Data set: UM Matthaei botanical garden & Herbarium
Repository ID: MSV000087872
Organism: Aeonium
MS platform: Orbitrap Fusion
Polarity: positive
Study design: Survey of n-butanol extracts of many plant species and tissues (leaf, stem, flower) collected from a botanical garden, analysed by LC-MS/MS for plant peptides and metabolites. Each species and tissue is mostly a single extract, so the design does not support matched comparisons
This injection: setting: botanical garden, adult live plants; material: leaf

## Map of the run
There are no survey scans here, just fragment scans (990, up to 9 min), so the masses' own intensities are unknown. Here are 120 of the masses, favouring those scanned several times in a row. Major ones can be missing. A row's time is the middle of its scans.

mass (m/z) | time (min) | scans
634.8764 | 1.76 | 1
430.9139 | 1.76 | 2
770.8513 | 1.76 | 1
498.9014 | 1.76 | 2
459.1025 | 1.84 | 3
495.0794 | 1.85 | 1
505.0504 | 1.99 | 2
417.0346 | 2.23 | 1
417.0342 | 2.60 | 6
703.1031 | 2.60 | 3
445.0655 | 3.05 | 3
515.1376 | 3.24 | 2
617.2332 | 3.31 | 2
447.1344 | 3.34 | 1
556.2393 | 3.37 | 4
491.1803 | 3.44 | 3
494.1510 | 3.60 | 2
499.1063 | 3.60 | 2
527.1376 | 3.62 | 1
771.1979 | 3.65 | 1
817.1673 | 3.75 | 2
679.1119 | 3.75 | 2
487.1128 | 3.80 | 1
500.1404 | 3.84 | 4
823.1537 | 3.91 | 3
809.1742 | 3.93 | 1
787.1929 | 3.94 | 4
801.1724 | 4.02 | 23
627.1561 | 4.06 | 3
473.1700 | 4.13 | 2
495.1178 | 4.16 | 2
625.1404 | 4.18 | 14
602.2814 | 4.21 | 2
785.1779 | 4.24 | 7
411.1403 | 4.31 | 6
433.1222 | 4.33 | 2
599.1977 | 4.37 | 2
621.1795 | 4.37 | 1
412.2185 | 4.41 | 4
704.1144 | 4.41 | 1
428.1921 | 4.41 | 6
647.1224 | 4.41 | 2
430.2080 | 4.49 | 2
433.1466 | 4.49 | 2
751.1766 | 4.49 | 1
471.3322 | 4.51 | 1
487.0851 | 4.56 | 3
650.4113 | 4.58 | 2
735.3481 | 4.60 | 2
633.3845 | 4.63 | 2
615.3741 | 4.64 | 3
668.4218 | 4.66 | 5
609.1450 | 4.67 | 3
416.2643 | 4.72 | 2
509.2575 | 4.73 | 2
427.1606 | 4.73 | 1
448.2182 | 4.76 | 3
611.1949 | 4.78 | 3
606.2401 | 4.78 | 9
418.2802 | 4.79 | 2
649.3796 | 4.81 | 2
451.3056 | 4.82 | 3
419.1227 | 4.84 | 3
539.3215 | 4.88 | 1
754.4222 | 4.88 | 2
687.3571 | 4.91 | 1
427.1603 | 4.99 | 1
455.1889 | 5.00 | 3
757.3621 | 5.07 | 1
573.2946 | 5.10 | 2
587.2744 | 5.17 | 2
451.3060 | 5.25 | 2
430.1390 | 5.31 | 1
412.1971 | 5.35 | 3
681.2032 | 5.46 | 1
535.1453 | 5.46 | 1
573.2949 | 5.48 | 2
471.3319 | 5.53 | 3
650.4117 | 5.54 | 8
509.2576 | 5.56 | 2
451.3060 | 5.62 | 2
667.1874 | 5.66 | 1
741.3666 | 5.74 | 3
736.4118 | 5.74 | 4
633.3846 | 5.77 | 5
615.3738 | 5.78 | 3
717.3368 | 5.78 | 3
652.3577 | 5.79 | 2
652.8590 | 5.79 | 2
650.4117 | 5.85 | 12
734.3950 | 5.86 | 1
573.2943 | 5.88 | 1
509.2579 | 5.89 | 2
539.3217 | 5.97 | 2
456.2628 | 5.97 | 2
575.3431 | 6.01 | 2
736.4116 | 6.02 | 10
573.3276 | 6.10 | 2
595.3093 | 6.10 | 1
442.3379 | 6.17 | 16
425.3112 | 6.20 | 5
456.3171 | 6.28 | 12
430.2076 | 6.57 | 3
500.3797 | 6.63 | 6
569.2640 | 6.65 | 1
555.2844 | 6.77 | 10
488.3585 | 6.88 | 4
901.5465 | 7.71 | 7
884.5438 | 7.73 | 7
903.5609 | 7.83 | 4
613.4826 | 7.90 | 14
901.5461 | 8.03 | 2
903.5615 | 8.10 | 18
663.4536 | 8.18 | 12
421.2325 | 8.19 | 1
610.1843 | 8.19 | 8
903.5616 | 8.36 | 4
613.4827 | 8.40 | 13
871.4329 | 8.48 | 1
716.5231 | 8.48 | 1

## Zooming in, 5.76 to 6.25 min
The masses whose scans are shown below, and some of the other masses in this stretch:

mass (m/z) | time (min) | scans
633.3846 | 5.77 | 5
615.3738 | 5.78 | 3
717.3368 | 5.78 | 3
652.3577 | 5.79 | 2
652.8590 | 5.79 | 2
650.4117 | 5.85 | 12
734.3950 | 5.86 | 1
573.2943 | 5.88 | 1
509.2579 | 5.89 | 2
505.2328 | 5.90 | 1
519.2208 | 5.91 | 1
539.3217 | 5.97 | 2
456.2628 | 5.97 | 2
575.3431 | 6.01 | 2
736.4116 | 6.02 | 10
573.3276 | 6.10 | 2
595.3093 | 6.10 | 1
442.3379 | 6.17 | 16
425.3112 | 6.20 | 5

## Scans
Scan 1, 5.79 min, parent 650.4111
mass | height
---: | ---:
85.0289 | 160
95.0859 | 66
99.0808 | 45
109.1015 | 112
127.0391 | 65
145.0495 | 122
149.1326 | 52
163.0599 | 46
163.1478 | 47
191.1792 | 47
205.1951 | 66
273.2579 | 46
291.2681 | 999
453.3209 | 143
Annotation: C32H60NO12+; most likely C32H56O12 as [M+NH4]+. No structure assigned.
Peak formulas, by exact mass:
- 453.3209 C26H45O6+ (C6H15NO6 lost)
- 291.2681 C20H35O+
- 273.2579 C20H33+
- 205.1951 C15H25+
- 191.1792 C14H23+
- 163.1478 C12H19+
- 163.0599 C6H11O5+
- 149.1326 C11H17+
- 145.0495 C6H9O4+
- 127.0391 C6H7O3+
- 109.1015 C8H13+
- 99.0808 C6H11O+
- 95.0859 C7H11+
- 85.0289 C4H5O2+

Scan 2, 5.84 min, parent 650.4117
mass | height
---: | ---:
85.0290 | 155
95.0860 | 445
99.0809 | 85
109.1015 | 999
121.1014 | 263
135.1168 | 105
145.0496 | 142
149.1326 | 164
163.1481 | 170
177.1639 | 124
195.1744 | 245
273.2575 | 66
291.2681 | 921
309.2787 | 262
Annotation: C32H60NO12+; most likely C32H56O12 as [M+NH4]+. No structure assigned. Class: Prenol lipids.
Peak formulas, by exact mass:
- 309.2787 C20H37O2+
- 291.2681 C20H35O+
- 273.2575 C20H33+
- 195.1744 C13H23O+
- 177.1639 C13H21+
- 163.1481 C12H19+
- 149.1326 C11H17+
- 145.0496 C6H9O4+
- 135.1168 C10H15+
- 121.1014 C9H13+
- 109.1015 C8H13+
- 99.0809 C6H11O+
- 95.0860 C7H11+
- 85.0290 C4H5O2+

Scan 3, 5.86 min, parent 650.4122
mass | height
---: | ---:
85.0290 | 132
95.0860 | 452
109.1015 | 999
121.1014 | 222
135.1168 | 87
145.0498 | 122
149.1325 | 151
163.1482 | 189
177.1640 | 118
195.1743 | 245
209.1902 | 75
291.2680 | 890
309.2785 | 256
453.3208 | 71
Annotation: C32H60NO12+; most likely C32H56O12 as [M+NH4]+. No structure assigned. Class: Prenol lipids.
Peak formulas, by exact mass:
- 453.3208 C26H45O6+ (C6H15NO6 lost)
- 309.2785 C20H37O2+
- 291.2680 C20H35O+
- 209.1902 C14H25O+
- 195.1743 C13H23O+
- 177.1640 C13H21+
- 163.1482 C12H19+
- 149.1325 C11H17+
- 145.0498 C6H9O4+
- 135.1168 C10H15+
- 121.1014 C9H13+
- 109.1015 C8H13+
- 95.0860 C7H11+
- 85.0290 C4H5O2+

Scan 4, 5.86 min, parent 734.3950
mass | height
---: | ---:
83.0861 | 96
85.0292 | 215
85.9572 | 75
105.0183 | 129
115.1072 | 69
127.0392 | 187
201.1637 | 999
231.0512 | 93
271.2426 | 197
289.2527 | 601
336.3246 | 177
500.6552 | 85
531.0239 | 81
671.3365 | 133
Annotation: C35H60NO15+; most likely C35H56O15 as [M+NH4]+. No structure assigned.
Peak formulas, by exact mass:
- 289.2527 C20H33O+
- 271.2426 C20H31+
- 231.0512 C9H11O7+
- 201.1637 C15H21+
- 127.0392 C6H7O3+
- 105.0183 C3H5O4+
- 85.0292 C4H5O2+
- 83.0861 C6H11+

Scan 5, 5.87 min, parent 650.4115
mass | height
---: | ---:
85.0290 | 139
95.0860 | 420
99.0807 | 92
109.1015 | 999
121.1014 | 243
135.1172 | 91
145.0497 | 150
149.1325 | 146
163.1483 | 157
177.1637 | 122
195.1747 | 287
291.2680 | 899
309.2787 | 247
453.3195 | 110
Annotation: C32H60NO12+; most likely C32H56O12 as [M+NH4]+. No structure assigned.
Peak formulas, by exact mass:
- 453.3195 C26H45O6+ (C6H15NO6 lost)
- 309.2787 C20H37O2+
- 291.2680 C20H35O+
- 195.1747 C13H23O+
- 177.1637 C13H21+
- 163.1483 C12H19+
- 149.1325 C11H17+
- 145.0497 C6H9O4+
- 135.1172 C10H15+
- 121.1014 C9H13+
- 109.1015 C8H13+
- 99.0807 C6H11O+
- 95.0860 C7H11+
- 85.0290 C4H5O2+

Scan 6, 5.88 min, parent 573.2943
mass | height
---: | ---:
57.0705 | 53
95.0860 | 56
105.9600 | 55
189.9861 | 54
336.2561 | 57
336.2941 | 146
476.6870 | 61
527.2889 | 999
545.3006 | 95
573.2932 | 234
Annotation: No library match. No formula scored well. Neutral losses: CH2O2 to 527.2889. Low-mass fragments fit 95.0860 C7H11+, 57.0705 C4H9+.

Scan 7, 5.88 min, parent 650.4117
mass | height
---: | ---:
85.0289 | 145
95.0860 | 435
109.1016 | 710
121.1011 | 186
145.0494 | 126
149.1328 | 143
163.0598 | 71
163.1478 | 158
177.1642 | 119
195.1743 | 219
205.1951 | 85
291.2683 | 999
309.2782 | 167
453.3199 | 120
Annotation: C32H60NO12+; most likely C32H56O12 as [M+NH4]+. No structure assigned. Class: Prenol lipids.
Peak formulas, by exact mass:
- 453.3199 C26H45O6+ (C6H15NO6 lost)
- 309.2782 C20H37O2+
- 291.2683 C20H35O+
- 205.1951 C15H25+
- 195.1743 C13H23O+
- 177.1642 C13H21+
- 163.1478 C12H19+
- 163.0598 C6H11O5+
- 149.1328 C11H17+
- 145.0494 C6H9O4+
- 121.1011 C9H13+
- 109.1016 C8H13+
- 95.0860 C7H11+
- 85.0289 C4H5O2+

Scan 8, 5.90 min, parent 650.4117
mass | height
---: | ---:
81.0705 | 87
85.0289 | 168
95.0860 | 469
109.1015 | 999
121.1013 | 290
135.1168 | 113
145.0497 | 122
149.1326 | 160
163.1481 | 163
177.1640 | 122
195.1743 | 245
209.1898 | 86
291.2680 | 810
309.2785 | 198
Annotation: C32H60NO12+; most likely C32H56O12 as [M+NH4]+. No structure assigned. Class: Prenol lipids.
Peak formulas, by exact mass:
- 309.2785 C20H37O2+
- 291.2680 C20H35O+
- 209.1898 C14H25O+
- 195.1743 C13H23O+
- 177.1640 C13H21+
- 163.1481 C12H19+
- 149.1326 C11H17+
- 145.0497 C6H9O4+
- 135.1168 C10H15+
- 121.1013 C9H13+
- 109.1015 C8H13+
- 95.0860 C7H11+
- 85.0289 C4H5O2+
- 81.0705 C6H9+

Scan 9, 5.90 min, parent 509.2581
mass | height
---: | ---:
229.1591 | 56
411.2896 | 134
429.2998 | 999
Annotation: C27H41O7S+; most likely C27H40O7S as [M+H]+. No structure assigned.
Peak formulas, by exact mass:
- 429.2998 C27H41O4+ (SO3 lost)
- 411.2896 C27H39O3+ (H2O4S lost)
- 229.1591 C16H21O+
Possible structures for C27H40O7S [M+H]+ (probability):
- C=C1CCC2(OC1)OC1CC3C4CC=C5CC(O)CC(OS(=O)(=O)O)C5(C)C4CCC3(C)C1C2C (in silico), p=9%
- C=C1CCC2(OC1)OC1CC3C4CC=C5CC(OS(=O)(=O)O)CC(O)C5(C)C4CCC3(C)C1C2C (in silico), p=4%
- other, p=87%

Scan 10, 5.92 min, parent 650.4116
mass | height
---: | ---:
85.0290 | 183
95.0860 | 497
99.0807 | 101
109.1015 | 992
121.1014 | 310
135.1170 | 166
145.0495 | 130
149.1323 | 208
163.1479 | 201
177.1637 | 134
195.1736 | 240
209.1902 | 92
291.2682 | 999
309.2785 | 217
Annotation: C32H60NO12+; most likely C32H56O12 as [M+NH4]+. No structure assigned. Class: Prenol lipids.
Peak formulas, by exact mass:
- 309.2785 C20H37O2+
- 291.2682 C20H35O+
- 209.1902 C14H25O+
- 195.1736 C13H23O+
- 177.1637 C13H21+
- 163.1479 C12H19+
- 149.1323 C11H17+
- 145.0495 C6H9O4+
- 135.1170 C10H15+
- 121.1014 C9H13+
- 109.1015 C8H13+
- 99.0807 C6H11O+
- 95.0860 C7H11+
- 85.0290 C4H5O2+

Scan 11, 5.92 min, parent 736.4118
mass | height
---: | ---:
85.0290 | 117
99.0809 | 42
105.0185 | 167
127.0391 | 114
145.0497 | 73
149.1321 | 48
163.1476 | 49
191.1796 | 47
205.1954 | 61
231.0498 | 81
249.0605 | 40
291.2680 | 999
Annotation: C35H62NO15+; most likely C35H58O15 as [M+NH4]+. No structure assigned.
Peak formulas, by exact mass:
- 291.2680 C20H35O+
- 249.0605 C9H13O8+
- 231.0498 C9H11O7+
- 205.1954 C15H25+
- 191.1796 C14H23+
- 163.1476 C12H19+
- 149.1321 C11H17+
- 145.0497 C6H9O4+
- 127.0391 C6H7O3+
- 105.0185 C3H5O4+
- 99.0809 C6H11O+
- 85.0290 C4H5O2+

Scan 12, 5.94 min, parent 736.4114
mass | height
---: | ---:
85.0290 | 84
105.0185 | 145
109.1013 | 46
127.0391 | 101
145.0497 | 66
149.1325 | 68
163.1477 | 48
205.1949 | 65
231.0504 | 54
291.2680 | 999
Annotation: C35H62NO15+; most likely C35H58O15 as [M+NH4]+. No structure assigned. Class: Prenol lipids.
Peak formulas, by exact mass:
- 291.2680 C20H35O+
- 231.0504 C9H11O7+
- 205.1949 C15H25+
- 163.1477 C12H19+
- 149.1325 C11H17+
- 145.0497 C6H9O4+
- 127.0391 C6H7O3+
- 109.1013 C8H13+
- 105.0185 C3H5O4+
- 85.0290 C4H5O2+

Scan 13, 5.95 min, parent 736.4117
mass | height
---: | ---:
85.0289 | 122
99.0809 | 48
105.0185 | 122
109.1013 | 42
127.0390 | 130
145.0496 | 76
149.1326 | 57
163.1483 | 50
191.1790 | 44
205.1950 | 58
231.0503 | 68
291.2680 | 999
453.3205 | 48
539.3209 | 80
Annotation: C35H62NO15+; most likely C35H58O15 as [M+NH4]+. No structure assigned. Class: Prenol lipids.
Peak formulas, by exact mass:
- 539.3209 C29H47O9+ (C6H15NO6 lost)
- 453.3205 C26H45O6+
- 291.2680 C20H35O+
- 231.0503 C9H11O7+
- 205.1950 C15H25+
- 191.1790 C14H23+
- 163.1483 C12H19+
- 149.1326 C11H17+
- 145.0496 C6H9O4+
- 127.0390 C6H7O3+
- 109.1013 C8H13+
- 105.0185 C3H5O4+
- 99.0809 C6H11O+
- 85.0289 C4H5O2+

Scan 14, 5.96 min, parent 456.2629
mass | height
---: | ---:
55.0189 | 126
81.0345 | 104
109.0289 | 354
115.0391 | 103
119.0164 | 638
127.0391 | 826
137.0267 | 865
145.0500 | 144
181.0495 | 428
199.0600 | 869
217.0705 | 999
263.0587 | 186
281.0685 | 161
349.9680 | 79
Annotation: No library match. Ranked ion formulas (unconfirmed): C20H42NO8S+, score 0.31. Low-mass fragments fit 127.0391 C6H7O3+, 115.0391 C5H7O3+, 109.0289 C6H5O2+.

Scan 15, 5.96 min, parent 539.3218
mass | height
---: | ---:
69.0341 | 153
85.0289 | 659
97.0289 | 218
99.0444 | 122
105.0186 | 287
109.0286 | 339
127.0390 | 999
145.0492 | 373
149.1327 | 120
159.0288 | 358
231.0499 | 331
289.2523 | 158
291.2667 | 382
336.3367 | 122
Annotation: C29H47O9+; most likely C29H46O9 as [M+H]+. No structure assigned.
Peak formulas, by exact mass:
- 289.2523 C20H33O+
- 231.0499 C9H11O7+
- 159.0288 C6H7O5+
- 149.1327 C11H17+
- 145.0492 C6H9O4+
- 127.0390 C6H7O3+
- 109.0286 C6H5O2+
- 105.0186 C3H5O4+
- 99.0444 C5H7O2+
- 97.0289 C5H5O2+
- 85.0289 C4H5O2+
- 69.0341 C4H5O+

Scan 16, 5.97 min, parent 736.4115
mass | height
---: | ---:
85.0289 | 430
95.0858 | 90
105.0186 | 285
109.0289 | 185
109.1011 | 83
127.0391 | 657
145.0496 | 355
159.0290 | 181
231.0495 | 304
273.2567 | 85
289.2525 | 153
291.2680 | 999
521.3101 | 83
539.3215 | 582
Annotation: C35H62NO15+; most likely C35H58O15 as [M+NH4]+. No structure assigned. Class: Prenol lipids.
Peak formulas, by exact mass:
- 539.3215 C29H47O9+ (C6H15NO6 lost)
- 291.2680 C20H35O+
- 289.2525 C20H33O+
- 273.2567 C20H33+
- 231.0495 C9H11O7+
- 159.0290 C6H7O5+
- 145.0496 C6H9O4+
- 127.0391 C6H7O3+
- 109.1011 C8H13+
- 109.0289 C6H5O2+
- 105.0186 C3H5O4+
- 95.0858 C7H11+
- 85.0289 C4H5O2+

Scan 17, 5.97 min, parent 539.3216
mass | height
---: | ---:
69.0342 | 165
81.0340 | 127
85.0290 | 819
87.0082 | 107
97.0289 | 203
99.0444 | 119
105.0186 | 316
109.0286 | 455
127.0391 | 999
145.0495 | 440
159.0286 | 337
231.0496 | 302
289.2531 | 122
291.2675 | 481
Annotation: C29H47O9+; most likely C29H46O9 as [M+H]+. No structure assigned.
Peak formulas, by exact mass:
- 291.2675 C20H35O+
- 289.2531 C20H33O+
- 231.0496 C9H11O7+
- 159.0286 C6H7O5+
- 145.0495 C6H9O4+
- 127.0391 C6H7O3+
- 109.0286 C6H5O2+
- 105.0186 C3H5O4+
- 99.0444 C5H7O2+
- 97.0289 C5H5O2+
- 87.0082 C3H3O3+
- 85.0290 C4H5O2+
- 81.0340 C5H5O+
- 69.0342 C4H5O+

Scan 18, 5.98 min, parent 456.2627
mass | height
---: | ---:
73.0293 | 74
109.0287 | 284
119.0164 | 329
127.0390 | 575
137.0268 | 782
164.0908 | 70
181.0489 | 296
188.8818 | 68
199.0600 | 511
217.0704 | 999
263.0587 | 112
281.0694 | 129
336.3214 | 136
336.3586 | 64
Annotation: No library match. Ranked ion formulas (unconfirmed): C20H42NO8S+, score 0.31. Low-mass fragments fit 109.0287 C6H5O2+, 73.0293 C3H5O2+.

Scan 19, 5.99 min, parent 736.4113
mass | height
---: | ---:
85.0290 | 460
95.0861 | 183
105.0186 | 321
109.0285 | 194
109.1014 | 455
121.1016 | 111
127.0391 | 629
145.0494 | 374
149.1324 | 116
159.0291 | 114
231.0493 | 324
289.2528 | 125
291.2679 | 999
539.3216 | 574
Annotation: C35H62NO15+; most likely C35H58O15 as [M+NH4]+. No structure assigned. Class: Prenol lipids.
Peak formulas, by exact mass:
- 539.3216 C29H47O9+ (C6H15NO6 lost)
- 291.2679 C20H35O+
- 289.2528 C20H33O+
- 231.0493 C9H11O7+
- 159.0291 C6H7O5+
- 149.1324 C11H17+
- 145.0494 C6H9O4+
- 127.0391 C6H7O3+
- 121.1016 C9H13+
- 109.1014 C8H13+
- 109.0285 C6H5O2+
- 105.0186 C3H5O4+
- 95.0861 C7H11+
- 85.0290 C4H5O2+

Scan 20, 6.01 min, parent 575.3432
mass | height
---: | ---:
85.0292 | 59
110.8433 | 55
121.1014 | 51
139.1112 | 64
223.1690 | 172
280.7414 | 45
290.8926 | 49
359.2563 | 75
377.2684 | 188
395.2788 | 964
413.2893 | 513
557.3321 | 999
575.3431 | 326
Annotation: C29H51O11+; most likely C29H50O11 as [M+H]+. No structure assigned. A better scan would help confirm this.
Peak formulas, by exact mass:
- 575.3431 C29H51O11+ precursor
- 557.3321 C29H49O10+ (H2O lost)
- 413.2893 C23H41O6+ (C6H10O5 lost)
- 395.2788 C23H39O5+ (C6H12O6 lost)
- 377.2684 C23H37O4+ (C6H14O7 lost)
- 223.1690 C14H23O2+
- 139.1112 C9H15O+
- 121.1014 C9H13+
- 85.0292 C4H5O2+

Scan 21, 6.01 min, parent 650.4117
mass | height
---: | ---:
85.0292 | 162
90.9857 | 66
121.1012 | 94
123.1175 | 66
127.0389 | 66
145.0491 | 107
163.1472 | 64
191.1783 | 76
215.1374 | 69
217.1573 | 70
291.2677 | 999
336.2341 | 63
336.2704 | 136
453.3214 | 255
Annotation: C32H60NO12+; most likely C32H56O12 as [M+NH4]+. No structure assigned.
Peak formulas, by exact mass:
- 453.3214 C26H45O6+ (C6H15NO6 lost)
- 336.2704 C24H34N+
- 336.2341 C23H30NO+
- 291.2677 C20H35O+
- 145.0491 C6H9O4+
- 127.0389 C6H7O3+
- 123.1175 C9H15+
- 121.1012 C9H13+
- 85.0292 C4H5O2+
Possible structures for C32H56O12 [M+NH4]+ (probability):
- C=C1CCC2C(C)(COC3OC(CO)C(O)C(O)C3O)CCCC2(C)C1CCC(C)CCOC1OC(CO)C(O)C(O)C1O, p=14%
- C=C1CC(OC2OC(CO)C(O)C(O)C2O)C2C(C)(C)CCCC2(C)C1CCC(C)CCOC1OC(CO)C(O)C(O)C1O, p=5%
- other, p=81%

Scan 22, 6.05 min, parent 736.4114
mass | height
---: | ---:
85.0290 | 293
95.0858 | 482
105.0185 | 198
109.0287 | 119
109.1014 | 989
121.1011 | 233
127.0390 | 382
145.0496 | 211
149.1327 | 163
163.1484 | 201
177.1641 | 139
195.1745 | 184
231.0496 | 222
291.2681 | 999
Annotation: C35H62NO15+; most likely C35H58O15 as [M+NH4]+. No structure assigned. Class: Prenol lipids.
Peak formulas, by exact mass:
- 291.2681 C20H35O+
- 231.0496 C9H11O7+
- 195.1745 C13H23O+
- 177.1641 C13H21+
- 163.1484 C12H19+
- 149.1327 C11H17+
- 145.0496 C6H9O4+
- 127.0390 C6H7O3+
- 121.1011 C9H13+
- 109.1014 C8H13+
- 109.0287 C6H5O2+
- 105.0185 C3H5O4+
- 95.0858 C7H11+
- 85.0290 C4H5O2+

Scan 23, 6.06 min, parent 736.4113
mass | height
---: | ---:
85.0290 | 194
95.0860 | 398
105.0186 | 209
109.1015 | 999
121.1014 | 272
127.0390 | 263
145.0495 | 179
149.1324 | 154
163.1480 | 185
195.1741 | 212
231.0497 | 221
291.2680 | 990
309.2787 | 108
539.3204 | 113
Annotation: C35H62NO15+; most likely C35H58O15 as [M+NH4]+. No structure assigned.
Peak formulas, by exact mass:
- 539.3204 C29H47O9+ (C6H15NO6 lost)
- 309.2787 C20H37O2+
- 291.2680 C20H35O+
- 231.0497 C9H11O7+
- 195.1741 C13H23O+
- 163.1480 C12H19+
- 149.1324 C11H17+
- 145.0495 C6H9O4+
- 127.0390 C6H7O3+
- 121.1014 C9H13+
- 109.1015 C8H13+
- 105.0186 C3H5O4+
- 95.0860 C7H11+
- 85.0290 C4H5O2+

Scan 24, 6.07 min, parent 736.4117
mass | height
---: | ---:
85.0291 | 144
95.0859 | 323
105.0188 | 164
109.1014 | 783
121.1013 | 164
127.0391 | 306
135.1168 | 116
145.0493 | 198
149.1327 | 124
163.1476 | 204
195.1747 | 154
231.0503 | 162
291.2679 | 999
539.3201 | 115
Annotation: C35H62NO15+; most likely C35H58O15 as [M+NH4]+. No structure assigned. Class: Prenol lipids.
Peak formulas, by exact mass:
- 539.3201 C29H47O9+ (C6H15NO6 lost)
- 291.2679 C20H35O+
- 231.0503 C9H11O7+
- 195.1747 C13H23O+
- 163.1476 C12H19+
- 149.1327 C11H17+
- 145.0493 C6H9O4+
- 135.1168 C10H15+
- 127.0391 C6H7O3+
- 121.1013 C9H13+
- 109.1014 C8H13+
- 105.0188 C3H5O4+
- 95.0859 C7H11+
- 85.0291 C4H5O2+

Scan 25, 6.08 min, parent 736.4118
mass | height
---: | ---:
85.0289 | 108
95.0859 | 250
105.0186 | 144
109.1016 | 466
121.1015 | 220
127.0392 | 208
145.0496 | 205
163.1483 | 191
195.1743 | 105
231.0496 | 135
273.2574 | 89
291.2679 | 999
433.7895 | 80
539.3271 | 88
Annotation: C35H62NO15+; most likely C35H58O15 as [M+NH4]+. No structure assigned. Class: Prenol lipids.
Peak formulas, by exact mass:
- 291.2679 C20H35O+
- 273.2574 C20H33+
- 231.0496 C9H11O7+
- 195.1743 C13H23O+
- 163.1483 C12H19+
- 145.0496 C6H9O4+
- 127.0392 C6H7O3+
- 121.1015 C9H13+
- 109.1016 C8H13+
- 105.0186 C3H5O4+
- 95.0859 C7H11+
- 85.0289 C4H5O2+

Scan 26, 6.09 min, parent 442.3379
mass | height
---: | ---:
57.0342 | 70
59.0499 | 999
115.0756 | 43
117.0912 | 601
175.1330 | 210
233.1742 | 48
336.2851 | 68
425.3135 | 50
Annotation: [M+NH4]+ of C21H44O8, probably PPG (7), CC(O)COC(C)COC(C)COC(C)COC(C)COC(C)COC(C)CO. Class: Organooxygen compounds.
Peak formulas, by exact mass:
- 425.3135 C21H45O8+ (NH3 lost)
- 233.1742 C12H25O4+
- 175.1330 C9H19O3+
- 117.0912 C6H13O2+
- 115.0756 C6H11O2+
- 59.0499 C3H7O+
- 57.0342 C3H5O+
Possible structures for C21H44O8 [M+NH4]+ (probability):
- PPG (7), CC(O)COC(C)COC(C)COC(C)COC(C)COC(C)COC(C)CO, p=85%
- CC(O)COCC(C)OCC(C)OCC(C)OCC(C)OCC(C)OCC(C)O, p=3%
- other, p=12%

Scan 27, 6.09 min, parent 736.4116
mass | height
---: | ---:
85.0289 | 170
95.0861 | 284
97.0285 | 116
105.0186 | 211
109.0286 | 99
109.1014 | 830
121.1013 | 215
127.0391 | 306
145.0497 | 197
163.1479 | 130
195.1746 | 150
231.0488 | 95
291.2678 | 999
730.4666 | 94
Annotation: C35H62NO15+; most likely C35H58O15 as [M+NH4]+. No structure assigned. Class: Prenol lipids.
Peak formulas, by exact mass:
- 291.2678 C20H35O+
- 195.1746 C13H23O+
- 163.1479 C12H19+
- 145.0497 C6H9O4+
- 127.0391 C6H7O3+
- 121.1013 C9H13+
- 109.1014 C8H13+
- 109.0286 C6H5O2+
- 105.0186 C3H5O4+
- 97.0285 C5H5O2+
- 95.0861 C7H11+
- 85.0289 C4H5O2+

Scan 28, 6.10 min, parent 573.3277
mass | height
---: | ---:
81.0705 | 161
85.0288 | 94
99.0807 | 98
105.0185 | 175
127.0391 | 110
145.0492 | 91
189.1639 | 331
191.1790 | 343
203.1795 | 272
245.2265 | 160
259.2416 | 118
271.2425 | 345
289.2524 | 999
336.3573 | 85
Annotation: C29H49O11+; most likely C29H48O11 as [M+H]+. No structure assigned. Class: Prenol lipids.
Peak formulas, by exact mass:
- 289.2524 C20H33O+
- 271.2425 C20H31+
- 259.2416 C19H31+
- 245.2265 C18H29+
- 203.1795 C15H23+
- 191.1790 C14H23+
- 189.1639 C14H21+
- 145.0492 C6H9O4+
- 127.0391 C6H7O3+
- 105.0185 C3H5O4+
- 99.0807 C6H11O+
- 85.0288 C4H5O2+
- 81.0705 C6H9+

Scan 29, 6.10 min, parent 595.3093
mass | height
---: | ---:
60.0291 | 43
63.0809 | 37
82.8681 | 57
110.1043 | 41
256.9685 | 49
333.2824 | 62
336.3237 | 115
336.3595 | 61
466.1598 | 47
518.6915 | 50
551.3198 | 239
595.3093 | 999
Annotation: Elutes with scan 28, and the two masses fit one molecule, C29H48O11, as [M+H]+ there and [M+Na]+ here. That would make the ion C29H48NaO11+.

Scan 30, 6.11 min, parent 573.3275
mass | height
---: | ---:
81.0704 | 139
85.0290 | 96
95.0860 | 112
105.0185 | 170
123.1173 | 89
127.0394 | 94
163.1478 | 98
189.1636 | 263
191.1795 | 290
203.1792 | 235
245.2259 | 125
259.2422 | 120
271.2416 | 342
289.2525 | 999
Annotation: C29H49O11+; most likely C29H48O11 as [M+H]+. No structure assigned. Class: Prenol lipids.
Peak formulas, by exact mass:
- 289.2525 C20H33O+
- 271.2416 C20H31+
- 259.2422 C19H31+
- 245.2259 C18H29+
- 203.1792 C15H23+
- 191.1795 C14H23+
- 189.1636 C14H21+
- 163.1478 C12H19+
- 127.0394 C6H7O3+
- 123.1173 C9H15+
- 105.0185 C3H5O4+
- 95.0860 C7H11+
- 85.0290 C4H5O2+
- 81.0704 C6H9+

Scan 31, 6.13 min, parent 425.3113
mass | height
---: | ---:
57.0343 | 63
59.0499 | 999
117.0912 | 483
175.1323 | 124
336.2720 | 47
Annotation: Appears at about the same time as scan 26, and the two masses fit one molecule, C21H44O8, as [M+NH4]+ there and [M+H]+ here. C21H44O8, seen as [M+H]+; assigned to PPG (7), CC(O)COC(C)COC(C)COC(C)COC(C)COC(C)COC(C)CO. Class: Organooxygen compounds.
Peak formulas, by exact mass:
- 175.1323 C9H19O3+
- 117.0912 C6H13O2+
- 59.0499 C3H7O+
- 57.0343 C3H5O+
Possible structures for C21H44O8 [M+H]+ (probability):
- PPG (7), CC(O)COC(C)COC(C)COC(C)COC(C)COC(C)COC(C)CO, p=96%
- other, p=4%

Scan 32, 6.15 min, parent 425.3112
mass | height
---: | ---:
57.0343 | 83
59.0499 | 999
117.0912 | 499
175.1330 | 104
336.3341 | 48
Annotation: Elutes with scan 26, and the two masses fit one molecule, C21H44O8, as [M+NH4]+ there and [M+H]+ here. Putatively PPG (7) (C21H44O8, [M+H]+): CC(O)COC(C)COC(C)COC(C)COC(C)COC(C)COC(C)CO No standard was run, so an isomer is possible.
Peak formulas, by exact mass:
- 175.1330 C9H19O3+
- 117.0912 C6H13O2+
- 59.0499 C3H7O+
- 57.0343 C3H5O+

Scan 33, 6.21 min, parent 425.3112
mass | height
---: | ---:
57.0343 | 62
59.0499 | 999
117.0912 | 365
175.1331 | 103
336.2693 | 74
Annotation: Elutes with scan 26, and the two masses fit one molecule, C21H44O8, as [M+NH4]+ there and [M+H]+ here. C21H44O8, seen as [M+H]+; assigned to PPG (7), CC(O)COC(C)COC(C)COC(C)COC(C)COC(C)COC(C)CO.
Peak formulas, by exact mass:
- 175.1331 C9H19O3+
- 117.0912 C6H13O2+
- 59.0499 C3H7O+
- 57.0343 C3H5O+
Possible structures for C21H44O8 [M+H]+ (probability):
- PPG (7), CC(O)COC(C)COC(C)COC(C)COC(C)COC(C)COC(C)CO, p=96%
- other, p=4%

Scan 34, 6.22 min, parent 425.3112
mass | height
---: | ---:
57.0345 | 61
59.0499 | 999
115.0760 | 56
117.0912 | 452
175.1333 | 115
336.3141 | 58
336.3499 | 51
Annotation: Comes out with scan 26, and together they fit one molecule, C21H44O8, as [M+NH4]+ there and [M+H]+ here. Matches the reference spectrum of PPG (7). Formula C21H44O8, ion [M+H]+, structure CC(COC(C)COC(C)COC(C)COC(C)CO)OCC(C)OCC(C)O. Isomers are not excluded.
Peak formulas, by exact mass:
- 175.1333 C9H19O3+
- 117.0912 C6H13O2+
- 115.0760 C6H11O2+
- 59.0499 C3H7O+
- 57.0345 C3H5O+

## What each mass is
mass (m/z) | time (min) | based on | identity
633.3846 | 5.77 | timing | probably [M+H]+ of the molecule that gives 650.4117 (C32H56O12)
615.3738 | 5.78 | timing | probably [M+H-H2O]+ of the molecule that gives 650.4117 (C32H56O12)
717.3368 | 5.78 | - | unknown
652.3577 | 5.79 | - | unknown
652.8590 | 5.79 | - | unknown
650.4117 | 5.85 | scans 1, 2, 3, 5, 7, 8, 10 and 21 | probably C32H56O12 [M+NH4]+
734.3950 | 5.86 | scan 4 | probably C35H56O15 [M+NH4]+
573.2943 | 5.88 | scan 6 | unknown
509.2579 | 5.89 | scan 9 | probably C27H40O7S [M+H]+
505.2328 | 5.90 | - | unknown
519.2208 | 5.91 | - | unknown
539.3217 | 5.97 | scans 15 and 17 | probably C29H46O9 [M+H]+
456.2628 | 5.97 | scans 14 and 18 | unknown
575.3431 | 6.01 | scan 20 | probably C29H50O11 [M+H]+
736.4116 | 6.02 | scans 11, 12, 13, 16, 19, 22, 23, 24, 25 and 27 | probably C35H58O15 [M+NH4]+
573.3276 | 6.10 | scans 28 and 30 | probably C29H48O11 [M+H]+
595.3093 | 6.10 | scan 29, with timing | probably [M+Na]+ of the molecule that gives 573.3276 (C29H48O11)
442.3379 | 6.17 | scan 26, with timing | probably [M+NH4]+ of the molecule that gives 425.3112 (PPG (7)), usually a lab contaminant
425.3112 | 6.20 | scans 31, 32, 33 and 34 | PPG (7), C21H44O8 [M+H]+, usually a lab contaminant

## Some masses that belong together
- At 5.85 min, 3 masses probably come from one molecule, C32H56O12: 650.4117 [M+NH4]+, 633.3846 [M+H]+ and 615.3738 [M+H-H2O]+.
- At 6.10 min, 2 masses probably come from one molecule, C29H48O11: 573.3276 [M+H]+ and 595.3093 [M+Na]+.
- At 6.20 min, 2 masses probably come from one molecule, PPG (7) (C21H44O8), usually a lab contaminant: 425.3112 [M+H]+ and 442.3379 [M+NH4]+.